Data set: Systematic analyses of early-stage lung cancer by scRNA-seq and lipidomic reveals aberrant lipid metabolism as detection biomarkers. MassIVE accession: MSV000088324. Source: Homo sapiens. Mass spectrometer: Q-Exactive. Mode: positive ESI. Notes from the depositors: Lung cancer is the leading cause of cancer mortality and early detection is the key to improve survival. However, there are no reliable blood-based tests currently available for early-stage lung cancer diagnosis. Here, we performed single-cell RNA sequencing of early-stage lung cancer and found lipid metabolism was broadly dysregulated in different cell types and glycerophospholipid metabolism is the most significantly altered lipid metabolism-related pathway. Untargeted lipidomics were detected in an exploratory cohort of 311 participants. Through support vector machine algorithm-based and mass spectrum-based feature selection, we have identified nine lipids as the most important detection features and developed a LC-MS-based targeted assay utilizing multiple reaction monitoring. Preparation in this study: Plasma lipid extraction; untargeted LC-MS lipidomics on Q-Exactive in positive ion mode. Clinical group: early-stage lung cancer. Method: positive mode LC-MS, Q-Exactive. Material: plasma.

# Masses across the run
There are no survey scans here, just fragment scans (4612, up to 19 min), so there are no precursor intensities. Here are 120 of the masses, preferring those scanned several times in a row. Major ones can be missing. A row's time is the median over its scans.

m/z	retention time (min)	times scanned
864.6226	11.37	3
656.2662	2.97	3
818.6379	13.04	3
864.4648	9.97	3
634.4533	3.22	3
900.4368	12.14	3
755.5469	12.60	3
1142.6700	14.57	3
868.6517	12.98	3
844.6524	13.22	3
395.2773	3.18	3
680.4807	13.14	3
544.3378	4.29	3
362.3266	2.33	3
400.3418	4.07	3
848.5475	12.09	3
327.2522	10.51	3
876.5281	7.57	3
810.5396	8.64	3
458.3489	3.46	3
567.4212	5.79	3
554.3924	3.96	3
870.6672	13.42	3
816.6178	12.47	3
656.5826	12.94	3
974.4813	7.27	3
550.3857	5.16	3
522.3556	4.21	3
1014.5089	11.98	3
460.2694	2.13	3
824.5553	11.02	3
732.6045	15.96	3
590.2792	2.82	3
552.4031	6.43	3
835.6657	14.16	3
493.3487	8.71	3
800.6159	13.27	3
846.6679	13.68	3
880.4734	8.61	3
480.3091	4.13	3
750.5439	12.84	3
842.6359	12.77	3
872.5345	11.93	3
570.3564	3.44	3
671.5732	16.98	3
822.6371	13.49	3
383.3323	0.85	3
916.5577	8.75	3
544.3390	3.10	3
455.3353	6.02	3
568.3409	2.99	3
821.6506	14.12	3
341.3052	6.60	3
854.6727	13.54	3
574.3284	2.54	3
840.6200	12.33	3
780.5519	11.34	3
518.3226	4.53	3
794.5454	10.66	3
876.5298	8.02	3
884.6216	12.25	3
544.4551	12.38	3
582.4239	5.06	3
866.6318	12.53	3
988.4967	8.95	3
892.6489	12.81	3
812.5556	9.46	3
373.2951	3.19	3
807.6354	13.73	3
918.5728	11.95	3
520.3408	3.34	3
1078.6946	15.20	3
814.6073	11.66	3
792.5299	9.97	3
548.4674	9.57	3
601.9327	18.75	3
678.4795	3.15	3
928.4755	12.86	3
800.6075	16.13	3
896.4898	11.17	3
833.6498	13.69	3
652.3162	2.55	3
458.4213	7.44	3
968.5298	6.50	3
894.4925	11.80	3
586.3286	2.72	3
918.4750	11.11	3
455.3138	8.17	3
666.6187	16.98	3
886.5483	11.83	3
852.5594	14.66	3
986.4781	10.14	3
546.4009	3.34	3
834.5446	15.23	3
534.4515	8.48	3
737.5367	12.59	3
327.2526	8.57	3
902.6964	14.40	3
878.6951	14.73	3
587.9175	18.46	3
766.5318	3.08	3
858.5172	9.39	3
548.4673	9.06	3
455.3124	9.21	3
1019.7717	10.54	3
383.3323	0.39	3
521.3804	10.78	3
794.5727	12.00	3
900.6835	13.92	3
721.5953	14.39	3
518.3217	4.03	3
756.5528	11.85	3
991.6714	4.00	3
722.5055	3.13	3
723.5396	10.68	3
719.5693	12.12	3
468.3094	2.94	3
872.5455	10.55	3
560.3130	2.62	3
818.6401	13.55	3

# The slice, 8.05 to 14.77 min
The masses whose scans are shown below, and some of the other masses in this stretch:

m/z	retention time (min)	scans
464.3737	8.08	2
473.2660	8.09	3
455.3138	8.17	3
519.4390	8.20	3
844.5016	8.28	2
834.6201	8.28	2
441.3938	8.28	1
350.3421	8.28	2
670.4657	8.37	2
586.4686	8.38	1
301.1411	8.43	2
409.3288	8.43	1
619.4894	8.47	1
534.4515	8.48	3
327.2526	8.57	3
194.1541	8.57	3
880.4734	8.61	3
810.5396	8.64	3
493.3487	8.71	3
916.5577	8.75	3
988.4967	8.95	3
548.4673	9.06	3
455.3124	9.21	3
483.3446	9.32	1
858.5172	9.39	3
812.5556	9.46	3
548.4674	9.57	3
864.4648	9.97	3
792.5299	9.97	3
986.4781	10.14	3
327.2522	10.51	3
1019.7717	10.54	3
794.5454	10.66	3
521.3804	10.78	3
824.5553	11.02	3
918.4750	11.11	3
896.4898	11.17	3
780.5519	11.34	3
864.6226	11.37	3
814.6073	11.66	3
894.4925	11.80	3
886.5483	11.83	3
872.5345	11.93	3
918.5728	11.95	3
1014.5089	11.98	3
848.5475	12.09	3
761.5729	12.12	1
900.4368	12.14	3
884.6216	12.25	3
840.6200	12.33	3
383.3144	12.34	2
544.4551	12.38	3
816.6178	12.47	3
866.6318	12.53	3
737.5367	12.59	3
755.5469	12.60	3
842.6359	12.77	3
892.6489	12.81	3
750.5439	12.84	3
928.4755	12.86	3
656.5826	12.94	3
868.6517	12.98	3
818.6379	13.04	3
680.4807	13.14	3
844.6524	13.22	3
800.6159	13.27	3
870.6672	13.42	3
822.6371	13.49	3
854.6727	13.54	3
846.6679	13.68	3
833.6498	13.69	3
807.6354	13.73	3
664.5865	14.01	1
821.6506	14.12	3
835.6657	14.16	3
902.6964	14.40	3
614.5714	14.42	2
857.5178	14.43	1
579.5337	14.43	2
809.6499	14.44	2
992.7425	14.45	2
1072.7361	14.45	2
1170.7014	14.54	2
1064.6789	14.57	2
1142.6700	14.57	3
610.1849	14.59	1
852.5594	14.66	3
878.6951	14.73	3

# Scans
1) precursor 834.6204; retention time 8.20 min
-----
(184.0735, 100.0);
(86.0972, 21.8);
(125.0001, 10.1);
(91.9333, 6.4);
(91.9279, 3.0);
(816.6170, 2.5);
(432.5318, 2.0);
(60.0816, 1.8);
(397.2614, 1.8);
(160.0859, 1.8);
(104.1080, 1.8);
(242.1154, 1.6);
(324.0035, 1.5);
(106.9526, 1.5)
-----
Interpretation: Ion formula probably C45H89NO10P+. A better scan would help confirm this.
Fragment ions:
184.0735: C5H15NO4P+
125.0001: C2H6O4P+
86.0972: C5H12N+

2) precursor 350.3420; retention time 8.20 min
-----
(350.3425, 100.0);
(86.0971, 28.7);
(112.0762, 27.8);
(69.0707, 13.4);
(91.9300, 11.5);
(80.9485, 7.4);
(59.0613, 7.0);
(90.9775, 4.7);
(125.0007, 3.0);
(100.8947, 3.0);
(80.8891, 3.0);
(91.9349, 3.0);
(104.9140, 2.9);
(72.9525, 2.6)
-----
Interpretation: Likely formula C23H43NO ([M+H]+, ion C23H44NO+). Class: Piperidines.
Fragment ions:
350.3425: C23H44NO+ (precursor)
112.0762: C6H10NO+
86.0971: C5H12N+
69.0707: C5H9+

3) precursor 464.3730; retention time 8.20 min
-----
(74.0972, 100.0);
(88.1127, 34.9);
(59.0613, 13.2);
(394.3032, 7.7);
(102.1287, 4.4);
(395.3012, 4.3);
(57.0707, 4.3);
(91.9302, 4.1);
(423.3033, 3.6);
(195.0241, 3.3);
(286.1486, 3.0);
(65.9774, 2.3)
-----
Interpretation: Ion formula probably C28H50NO4+. A better scan would help confirm this.
Fragment ions:
102.1287: C6H16N+
88.1127: C5H14N+
74.0972: C4H12N+
57.0707: C4H9+

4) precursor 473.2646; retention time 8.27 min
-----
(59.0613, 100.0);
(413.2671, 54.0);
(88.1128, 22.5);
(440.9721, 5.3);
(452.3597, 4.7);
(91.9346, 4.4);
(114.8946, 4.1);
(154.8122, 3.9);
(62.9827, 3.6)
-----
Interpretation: Low-mass fragments fit 88.1128 C5H14N+, 59.0613 C2H7N2+. Ranked ion formulas (unconfirmed): C26H37N2O6+ 0.12.

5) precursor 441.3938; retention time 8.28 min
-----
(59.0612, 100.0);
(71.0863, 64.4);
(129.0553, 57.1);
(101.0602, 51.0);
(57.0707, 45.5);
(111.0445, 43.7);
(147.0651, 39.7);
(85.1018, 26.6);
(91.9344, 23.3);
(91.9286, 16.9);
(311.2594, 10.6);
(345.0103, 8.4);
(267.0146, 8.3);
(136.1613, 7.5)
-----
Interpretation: Likely formula C27H52O4 ([M+H]+, ion C27H53O4+).
Fragment ions:
311.2594: C19H35O3+
147.0651: C6H11O4+
129.0553: C6H9O3+
111.0445: C6H7O2+
101.0602: C5H9O2+
85.1018: C6H13+
71.0863: C5H11+
57.0707: C4H9+
Possible structures for C27H52O4 [M+H]+ (probability):
CCCCCCCCCCCCCOC(=O)CCCCC(=O)OCCCCCCCC (in silico), p=14%
other, p=86%

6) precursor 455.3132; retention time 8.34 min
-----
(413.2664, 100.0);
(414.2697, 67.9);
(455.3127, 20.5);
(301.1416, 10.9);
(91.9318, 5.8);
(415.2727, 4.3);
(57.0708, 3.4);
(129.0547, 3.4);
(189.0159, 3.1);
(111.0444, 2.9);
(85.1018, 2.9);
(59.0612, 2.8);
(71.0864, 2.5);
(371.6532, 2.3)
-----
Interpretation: Ion formula probably C27H44NaO4+.
Fragment ions:
455.3127: C27H44NaO4+ (precursor)
413.2664: C24H38NaO4+
301.1416: C16H22NaO4+
Possible structures for C27H44O4 [M+Na]+ (probability):
1-O-hexadecyl 2-O-propan-2-yl benzene-1,2-dicarboxylate, CCCCCCCCCCCCCCCCOC(=O)c1ccccc1C(=O)OC(C)C, p=29%
other, p=71%

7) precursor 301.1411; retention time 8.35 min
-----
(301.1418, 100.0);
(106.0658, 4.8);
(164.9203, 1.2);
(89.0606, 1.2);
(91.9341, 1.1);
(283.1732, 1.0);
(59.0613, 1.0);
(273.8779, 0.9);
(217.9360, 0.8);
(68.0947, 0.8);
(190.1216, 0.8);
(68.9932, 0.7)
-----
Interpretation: Low-mass fragments fit 106.0658 C7H8N+, 89.0606 C4H9O2+, 59.0613 C2H7N2+. Possible markers: 89.0606 (polyethylene glycol unit).

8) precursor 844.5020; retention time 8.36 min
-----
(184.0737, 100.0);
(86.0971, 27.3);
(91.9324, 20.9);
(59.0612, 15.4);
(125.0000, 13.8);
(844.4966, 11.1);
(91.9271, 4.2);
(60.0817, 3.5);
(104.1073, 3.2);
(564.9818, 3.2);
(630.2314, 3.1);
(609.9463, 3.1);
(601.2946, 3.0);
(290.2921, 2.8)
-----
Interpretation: Low-mass fragments fit 86.0971 C5H12N+, 59.0612 C2H7N2+.

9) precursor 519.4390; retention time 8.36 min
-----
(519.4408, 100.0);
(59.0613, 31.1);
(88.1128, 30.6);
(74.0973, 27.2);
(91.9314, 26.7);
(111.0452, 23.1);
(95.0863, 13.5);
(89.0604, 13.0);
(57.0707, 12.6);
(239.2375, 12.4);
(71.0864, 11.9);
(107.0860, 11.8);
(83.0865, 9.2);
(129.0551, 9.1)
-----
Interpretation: Ion formula probably C31H60NaO4+. This ion alone may not settle the call.

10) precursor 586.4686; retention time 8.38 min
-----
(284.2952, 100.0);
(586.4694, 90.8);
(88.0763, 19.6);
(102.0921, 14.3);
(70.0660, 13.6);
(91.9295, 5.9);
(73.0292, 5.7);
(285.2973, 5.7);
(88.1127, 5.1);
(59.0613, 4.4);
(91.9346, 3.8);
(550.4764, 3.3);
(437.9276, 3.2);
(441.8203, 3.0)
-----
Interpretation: Low-mass fragments fit 88.1127 C5H14N+, 88.0763 C4H10NO+, 73.0292 C3H5O2+, 70.0660 C4H8N+.

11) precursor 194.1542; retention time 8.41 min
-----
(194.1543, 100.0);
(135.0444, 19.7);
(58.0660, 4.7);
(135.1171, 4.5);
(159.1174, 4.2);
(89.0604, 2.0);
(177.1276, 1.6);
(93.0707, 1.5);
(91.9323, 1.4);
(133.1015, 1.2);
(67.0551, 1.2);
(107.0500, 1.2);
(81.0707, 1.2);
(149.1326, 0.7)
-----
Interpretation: Likely formula C12H19NO ([M+H]+, ion C12H20NO+).

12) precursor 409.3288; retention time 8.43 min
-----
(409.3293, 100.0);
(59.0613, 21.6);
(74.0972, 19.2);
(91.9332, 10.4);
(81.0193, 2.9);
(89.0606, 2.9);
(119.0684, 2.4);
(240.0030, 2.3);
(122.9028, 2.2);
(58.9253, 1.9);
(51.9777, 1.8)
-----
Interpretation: Low-mass fragments fit 89.0606 C4H9O2+, 74.0972 C4H12N+, 59.0613 C2H7N2+.

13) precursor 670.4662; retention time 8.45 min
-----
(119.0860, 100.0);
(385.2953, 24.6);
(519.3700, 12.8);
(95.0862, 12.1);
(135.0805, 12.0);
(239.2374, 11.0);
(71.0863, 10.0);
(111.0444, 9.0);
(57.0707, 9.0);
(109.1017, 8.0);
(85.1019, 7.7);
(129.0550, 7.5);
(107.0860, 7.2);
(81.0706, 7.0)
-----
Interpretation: Likely formula C40H60O7 ([M+NH4]+, ion C40H64NO7+).
Fragment ions:
519.3700: C31H51O6+
385.2953: C22H41O5+
239.2374: C16H31O+
135.0805: C9H11O+
129.0550: C6H9O3+
119.0860: C9H11+
111.0444: C6H7O2+
109.1017: C8H13+
107.0860: C8H11+
95.0862: C7H11+
85.1019: C6H13+
81.0706: C6H9+
71.0863: C5H11+
57.0707: C4H9+

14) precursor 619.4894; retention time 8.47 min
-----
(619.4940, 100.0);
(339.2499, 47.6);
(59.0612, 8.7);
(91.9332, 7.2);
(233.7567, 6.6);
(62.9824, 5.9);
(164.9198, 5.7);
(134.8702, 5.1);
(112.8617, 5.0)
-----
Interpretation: Ion formula probably C33H67N2O8+. This ion alone may not settle the call.
Fragment ions:
619.4940: C33H67N2O8+ (precursor)
339.2499: C15H35N2O6+
59.0612: C2H7N2+

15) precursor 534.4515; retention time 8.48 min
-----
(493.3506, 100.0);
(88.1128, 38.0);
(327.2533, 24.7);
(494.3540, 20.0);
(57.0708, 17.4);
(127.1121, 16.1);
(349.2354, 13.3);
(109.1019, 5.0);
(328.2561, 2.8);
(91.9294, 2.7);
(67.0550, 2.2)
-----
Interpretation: Low-mass fragments fit 109.1019 C8H13+, 88.1128 C5H14N+, 57.0708 C4H9+.

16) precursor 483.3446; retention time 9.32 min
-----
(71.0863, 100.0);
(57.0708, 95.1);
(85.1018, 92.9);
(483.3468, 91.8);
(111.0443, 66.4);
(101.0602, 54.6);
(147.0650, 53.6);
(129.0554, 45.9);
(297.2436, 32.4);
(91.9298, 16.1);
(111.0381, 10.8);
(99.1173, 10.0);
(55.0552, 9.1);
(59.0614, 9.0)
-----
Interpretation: Likely formula C29H48O4 ([M+Na]+, ion C29H48NaO4+). This ion alone may not settle the call.
Fragment ions:
483.3468: C29H48NaO4+ (precursor)
147.0650: C6H11O4+
129.0554: C6H9O3+
111.0443: C6H7O2+
101.0602: C5H9O2+
99.1173: C7H15+
85.1018: C6H13+
71.0863: C5H11+
57.0708: C4H9+
55.0552: C4H7+

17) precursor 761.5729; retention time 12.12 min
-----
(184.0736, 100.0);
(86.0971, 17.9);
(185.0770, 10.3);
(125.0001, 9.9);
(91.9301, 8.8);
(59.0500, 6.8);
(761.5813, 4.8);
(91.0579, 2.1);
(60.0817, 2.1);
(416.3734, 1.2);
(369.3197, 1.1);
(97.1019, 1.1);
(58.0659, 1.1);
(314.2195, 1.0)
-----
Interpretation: Low-mass fragments fit 86.0971 C5H12N+, 59.0500 C3H7O+.

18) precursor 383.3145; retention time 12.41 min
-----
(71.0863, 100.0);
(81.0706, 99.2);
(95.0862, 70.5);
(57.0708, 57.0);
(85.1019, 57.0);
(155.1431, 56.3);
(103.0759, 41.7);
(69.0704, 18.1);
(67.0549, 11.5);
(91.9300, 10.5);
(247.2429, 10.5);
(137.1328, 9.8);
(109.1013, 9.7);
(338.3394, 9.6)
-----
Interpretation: Ranked ion formulas (unconfirmed): C23H43O4+ 0.75. If C23H43O4+: assigned product ions: 247.2429 C18H31+, 155.1431 C10H19O+, 137.1328 C10H17+, 109.1013 C8H13+, 103.0759 C5H11O2+, 95.0862 C7H11+, 85.1019 C6H13+, 81.0706 C6H9+, 71.0863 C5H11+, 69.0704 C5H9+, 67.0549 C5H7+, 57.0708 C4H9+.

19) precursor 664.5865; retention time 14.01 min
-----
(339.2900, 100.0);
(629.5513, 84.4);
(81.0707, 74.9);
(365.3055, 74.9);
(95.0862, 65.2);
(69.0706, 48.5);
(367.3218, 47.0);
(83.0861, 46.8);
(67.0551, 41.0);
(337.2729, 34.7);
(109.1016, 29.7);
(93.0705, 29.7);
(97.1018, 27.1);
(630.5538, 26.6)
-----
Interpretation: Fragments are those of a diacylglycerol. Mass fits DG 38:3, C41H74O5, as [M+NH4]+. Only the total of carbons and double bonds is known.
Fragment ions:
629.5513: C41H73O4+
367.3218: C23H43O3+
365.3055: C23H41O3+
339.2900: C21H39O3+
337.2729: C21H37O3+
109.1016: C8H13+
97.1018: C7H13+
95.0862: C7H11+
93.0705: C7H9+
83.0861: C6H11+
81.0707: C6H9+
69.0706: C5H9+
67.0551: C5H7+

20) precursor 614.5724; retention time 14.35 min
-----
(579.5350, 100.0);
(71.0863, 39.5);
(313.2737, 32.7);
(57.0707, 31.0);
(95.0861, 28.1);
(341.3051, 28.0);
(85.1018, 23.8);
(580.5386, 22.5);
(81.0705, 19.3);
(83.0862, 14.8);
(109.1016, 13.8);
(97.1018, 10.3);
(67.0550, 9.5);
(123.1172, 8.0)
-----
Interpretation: Fragments are those of a diacylglycerol. Mass fits DG 16:0_18:0, C37H72O5, as [M+NH4]+.
Fragment ions:
579.5350: C37H71O4+
341.3051: C21H41O3+
313.2737: C19H37O3+
123.1172: C9H15+
109.1016: C8H13+
97.1018: C7H13+
95.0861: C7H11+
85.1018: C6H13+
83.0862: C6H11+
81.0705: C6H9+
71.0863: C5H11+
67.0550: C5H7+
57.0707: C4H9+

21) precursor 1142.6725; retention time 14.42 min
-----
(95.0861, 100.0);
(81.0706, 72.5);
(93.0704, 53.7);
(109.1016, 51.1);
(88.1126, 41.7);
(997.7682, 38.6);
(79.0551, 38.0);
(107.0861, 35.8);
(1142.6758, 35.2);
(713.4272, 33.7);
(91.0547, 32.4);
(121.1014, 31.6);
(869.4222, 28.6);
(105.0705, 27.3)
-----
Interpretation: Low-mass fragments fit 121.1014 C9H13+, 109.1016 C8H13+, 107.0861 C8H11+, 105.0705 C8H9+, 95.0861 C7H11+, 93.0704 C7H9+, 91.0547 C7H7+, 88.1126 C5H14N+, 81.0706 C6H9+, 79.0551 C6H7+. Possible markers: 91.0547 (benzyl or tropylium).

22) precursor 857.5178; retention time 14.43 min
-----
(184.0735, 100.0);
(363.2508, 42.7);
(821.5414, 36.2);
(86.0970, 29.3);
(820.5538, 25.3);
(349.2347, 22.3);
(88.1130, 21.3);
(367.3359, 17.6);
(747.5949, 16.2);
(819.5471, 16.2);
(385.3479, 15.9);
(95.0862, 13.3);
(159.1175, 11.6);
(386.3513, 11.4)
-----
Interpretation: Losses from the precursor: HCl to 821.5414. Low-mass fragments fit 159.1175 C12H15+, 95.0862 C7H11+, 88.1130 C5H14N+, 86.0970 C5H12N+.

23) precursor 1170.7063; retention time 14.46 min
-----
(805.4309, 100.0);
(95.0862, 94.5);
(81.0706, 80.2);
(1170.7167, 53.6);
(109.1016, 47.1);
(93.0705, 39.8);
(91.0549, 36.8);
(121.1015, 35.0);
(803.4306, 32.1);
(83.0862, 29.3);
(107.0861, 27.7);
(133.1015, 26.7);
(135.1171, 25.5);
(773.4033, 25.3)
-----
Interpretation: Low-mass fragments fit 135.1171 C10H15+, 133.1015 C10H13+, 121.1015 C9H13+, 109.1016 C8H13+, 107.0861 C8H11+, 95.0862 C7H11+, 93.0705 C7H9+, 91.0549 C7H7+, 83.0862 C6H11+, 81.0706 C6H9+. Possible markers: 91.0549 (benzyl or tropylium).

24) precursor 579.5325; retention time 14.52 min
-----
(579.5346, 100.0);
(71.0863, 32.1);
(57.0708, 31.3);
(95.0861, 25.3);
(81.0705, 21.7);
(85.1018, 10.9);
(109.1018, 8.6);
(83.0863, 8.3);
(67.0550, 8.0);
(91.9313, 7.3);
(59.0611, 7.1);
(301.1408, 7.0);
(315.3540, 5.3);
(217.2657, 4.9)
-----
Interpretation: Elutes with scan 20, and the two masses fit one molecule, C37H72O5, as [M+NH4]+ there and [M+H-H2O]+ here. That would make the ion C37H71O4+.
Fragment ions:
579.5346: C37H71O4+ (precursor)
109.1018: C8H13+
95.0861: C7H11+
85.1018: C6H13+
83.0863: C6H11+
81.0705: C6H9+
71.0863: C5H11+
67.0550: C5H7+
57.0708: C4H9+

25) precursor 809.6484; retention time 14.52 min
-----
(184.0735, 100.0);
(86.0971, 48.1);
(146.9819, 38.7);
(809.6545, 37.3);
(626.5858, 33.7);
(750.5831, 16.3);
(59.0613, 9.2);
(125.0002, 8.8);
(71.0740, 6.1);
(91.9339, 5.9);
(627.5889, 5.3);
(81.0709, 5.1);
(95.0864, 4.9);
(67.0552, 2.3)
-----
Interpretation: Ion formula probably C45H91N2NaO6P+.
Fragment ions:
809.6545: C45H91N2NaO6P+ (precursor)
750.5831: C42H82NNaO6P+
95.0864: C7H11+
86.0971: C5H12N+
81.0709: C6H9+
59.0613: C2H7N2+

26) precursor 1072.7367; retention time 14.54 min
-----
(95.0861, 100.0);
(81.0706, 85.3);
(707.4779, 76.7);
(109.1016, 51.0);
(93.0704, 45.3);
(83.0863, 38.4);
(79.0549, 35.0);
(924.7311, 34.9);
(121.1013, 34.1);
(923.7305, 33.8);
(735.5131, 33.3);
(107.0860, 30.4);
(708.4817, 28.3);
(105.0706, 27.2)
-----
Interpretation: Low-mass fragments fit 121.1013 C9H13+, 109.1016 C8H13+, 107.0860 C8H11+, 105.0706 C8H9+, 95.0861 C7H11+, 93.0704 C7H9+, 83.0863 C6H11+, 81.0706 C6H9+, 79.0549 C6H7+.

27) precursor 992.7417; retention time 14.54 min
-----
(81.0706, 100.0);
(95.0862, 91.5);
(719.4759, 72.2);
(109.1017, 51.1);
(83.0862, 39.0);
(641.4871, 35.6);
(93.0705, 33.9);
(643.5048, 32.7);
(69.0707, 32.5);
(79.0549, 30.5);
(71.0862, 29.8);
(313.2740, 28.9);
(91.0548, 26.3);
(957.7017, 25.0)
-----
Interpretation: Low-mass fragments fit 109.1017 C8H13+, 95.0862 C7H11+, 93.0705 C7H9+, 91.0548 C7H7+, 83.0862 C6H11+, 81.0706 C6H9+, 79.0549 C6H7+, 71.0862 C5H11+, 69.0707 C5H9+. Possible markers: 91.0548 (benzyl or tropylium).

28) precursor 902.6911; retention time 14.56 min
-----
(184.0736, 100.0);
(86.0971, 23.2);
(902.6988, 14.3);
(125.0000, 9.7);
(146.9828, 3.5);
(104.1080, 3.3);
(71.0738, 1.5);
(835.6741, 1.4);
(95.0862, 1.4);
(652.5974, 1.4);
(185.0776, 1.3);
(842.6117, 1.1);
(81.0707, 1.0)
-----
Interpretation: Ion formula probably C50H97NO10P+.
Fragment ions:
902.6988: C50H97NO10P+ (precursor)
184.0736: C5H15NO4P+
125.0000: C2H6O4P+
86.0971: C5H12N+

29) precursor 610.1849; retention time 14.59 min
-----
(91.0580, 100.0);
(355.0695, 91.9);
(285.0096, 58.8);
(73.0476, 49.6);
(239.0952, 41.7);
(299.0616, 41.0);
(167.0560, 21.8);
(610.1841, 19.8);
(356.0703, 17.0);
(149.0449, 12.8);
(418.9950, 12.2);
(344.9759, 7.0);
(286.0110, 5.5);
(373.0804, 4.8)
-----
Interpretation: Likely siloxane background ion.

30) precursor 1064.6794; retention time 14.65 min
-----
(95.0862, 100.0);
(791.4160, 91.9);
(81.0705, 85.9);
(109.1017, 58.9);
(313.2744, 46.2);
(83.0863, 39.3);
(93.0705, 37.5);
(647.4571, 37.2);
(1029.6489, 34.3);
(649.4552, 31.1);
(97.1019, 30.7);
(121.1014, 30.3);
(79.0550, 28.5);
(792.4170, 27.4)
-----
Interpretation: Losses from the precursor: H2O + NH3 to 1029.6489. Low-mass fragments fit 121.1014 C9H13+, 109.1017 C8H13+, 97.1019 C7H13+, 95.0862 C7H11+, 93.0705 C7H9+, 83.0863 C6H11+, 81.0705 C6H9+, 79.0550 C6H7+.

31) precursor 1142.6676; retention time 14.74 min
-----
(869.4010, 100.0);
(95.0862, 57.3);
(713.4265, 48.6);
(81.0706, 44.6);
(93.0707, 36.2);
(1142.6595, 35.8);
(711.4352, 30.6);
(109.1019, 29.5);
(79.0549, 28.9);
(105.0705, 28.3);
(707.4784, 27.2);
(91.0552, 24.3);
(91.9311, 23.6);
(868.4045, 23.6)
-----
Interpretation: Low-mass fragments fit 109.1019 C8H13+, 105.0705 C8H9+, 95.0862 C7H11+, 93.0707 C7H9+, 91.0552 C7H7+, 81.0706 C6H9+, 79.0549 C6H7+. Possible markers: 91.0552 (benzyl or tropylium).

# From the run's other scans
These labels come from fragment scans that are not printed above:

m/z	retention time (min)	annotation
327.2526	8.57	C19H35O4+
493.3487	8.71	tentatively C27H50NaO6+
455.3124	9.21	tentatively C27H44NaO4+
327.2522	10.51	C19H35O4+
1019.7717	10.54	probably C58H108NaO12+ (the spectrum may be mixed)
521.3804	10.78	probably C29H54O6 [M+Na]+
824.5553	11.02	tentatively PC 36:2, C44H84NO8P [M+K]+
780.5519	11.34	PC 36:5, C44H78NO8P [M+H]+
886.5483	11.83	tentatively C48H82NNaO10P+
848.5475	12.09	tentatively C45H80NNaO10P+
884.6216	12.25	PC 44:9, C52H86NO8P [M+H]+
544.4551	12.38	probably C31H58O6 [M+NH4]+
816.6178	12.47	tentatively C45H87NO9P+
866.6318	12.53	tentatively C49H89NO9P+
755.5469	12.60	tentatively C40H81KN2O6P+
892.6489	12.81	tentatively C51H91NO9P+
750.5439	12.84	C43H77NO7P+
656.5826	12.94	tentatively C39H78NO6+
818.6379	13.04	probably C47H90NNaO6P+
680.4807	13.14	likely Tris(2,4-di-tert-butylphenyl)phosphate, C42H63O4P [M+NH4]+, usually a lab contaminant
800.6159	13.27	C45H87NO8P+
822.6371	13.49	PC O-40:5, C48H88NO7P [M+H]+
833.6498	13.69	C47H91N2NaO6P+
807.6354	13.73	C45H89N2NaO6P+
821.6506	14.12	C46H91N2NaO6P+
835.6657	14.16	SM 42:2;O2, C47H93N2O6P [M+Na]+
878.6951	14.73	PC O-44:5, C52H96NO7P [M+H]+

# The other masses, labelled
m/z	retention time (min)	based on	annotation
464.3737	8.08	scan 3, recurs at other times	tentatively C28H50NO4+ (perhaps background, or a peak's tail)
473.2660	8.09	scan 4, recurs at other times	no label (perhaps background, or a peak's tail)
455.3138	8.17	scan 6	tentatively C27H44NaO4+
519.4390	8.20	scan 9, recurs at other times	tentatively C31H60NaO4+ (perhaps background, or a peak's tail)
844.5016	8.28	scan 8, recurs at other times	no label (perhaps background, or a peak's tail)
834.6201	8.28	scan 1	tentatively C45H89NO10P+
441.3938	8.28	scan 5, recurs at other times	probably C27H52O4 [M+H]+ (perhaps background, or a peak's tail)
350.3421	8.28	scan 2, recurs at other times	probably C23H43NO [M+H]+ (perhaps background, or a peak's tail)
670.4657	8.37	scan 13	probably C40H60O7 [M+NH4]+
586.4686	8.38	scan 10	no label
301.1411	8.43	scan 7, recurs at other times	no label (perhaps background, or a peak's tail)
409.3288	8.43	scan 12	no label
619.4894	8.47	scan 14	tentatively C33H67N2O8+
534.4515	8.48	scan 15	no label
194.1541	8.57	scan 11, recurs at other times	probably C12H19NO [M+H]+ (perhaps background, or a peak's tail)
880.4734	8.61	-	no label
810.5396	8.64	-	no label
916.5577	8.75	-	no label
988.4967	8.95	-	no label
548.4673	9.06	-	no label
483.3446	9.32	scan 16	probably C29H48O4 [M+Na]+
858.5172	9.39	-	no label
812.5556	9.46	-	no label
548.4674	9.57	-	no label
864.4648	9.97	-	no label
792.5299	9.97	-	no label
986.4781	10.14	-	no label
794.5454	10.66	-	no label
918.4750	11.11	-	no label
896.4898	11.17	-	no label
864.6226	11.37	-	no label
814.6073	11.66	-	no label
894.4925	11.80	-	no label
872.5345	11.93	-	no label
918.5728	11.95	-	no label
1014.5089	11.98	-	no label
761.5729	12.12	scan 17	no label
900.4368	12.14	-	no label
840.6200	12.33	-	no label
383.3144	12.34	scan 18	no label
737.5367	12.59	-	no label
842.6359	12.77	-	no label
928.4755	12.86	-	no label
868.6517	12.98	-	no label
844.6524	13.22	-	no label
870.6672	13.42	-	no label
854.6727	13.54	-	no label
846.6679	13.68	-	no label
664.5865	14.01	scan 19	DG 38:3, C41H74O5 [M+NH4]+
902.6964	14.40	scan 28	tentatively C50H97NO10P+
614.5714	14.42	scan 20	DG 16:0_18:0, C37H72O5 [M+NH4]+
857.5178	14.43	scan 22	no label
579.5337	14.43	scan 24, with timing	probably [M+H-H2O]+ of the molecule that gives 614.5714 (DG 16:0_18:0)
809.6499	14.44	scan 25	tentatively C45H91N2NaO6P+
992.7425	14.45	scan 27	no label
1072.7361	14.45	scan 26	no label
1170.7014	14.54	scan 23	no label
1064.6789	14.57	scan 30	no label
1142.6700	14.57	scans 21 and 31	no label
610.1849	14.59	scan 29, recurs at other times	probably a siloxane background ion (perhaps background, or a peak's tail)
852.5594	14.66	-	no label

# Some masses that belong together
- At 14.42 min, 2 masses probably come from one molecule, DG 16:0_18:0 (C37H72O5): 614.5714 [M+NH4]+ and 579.5337 [M+H-H2O]+.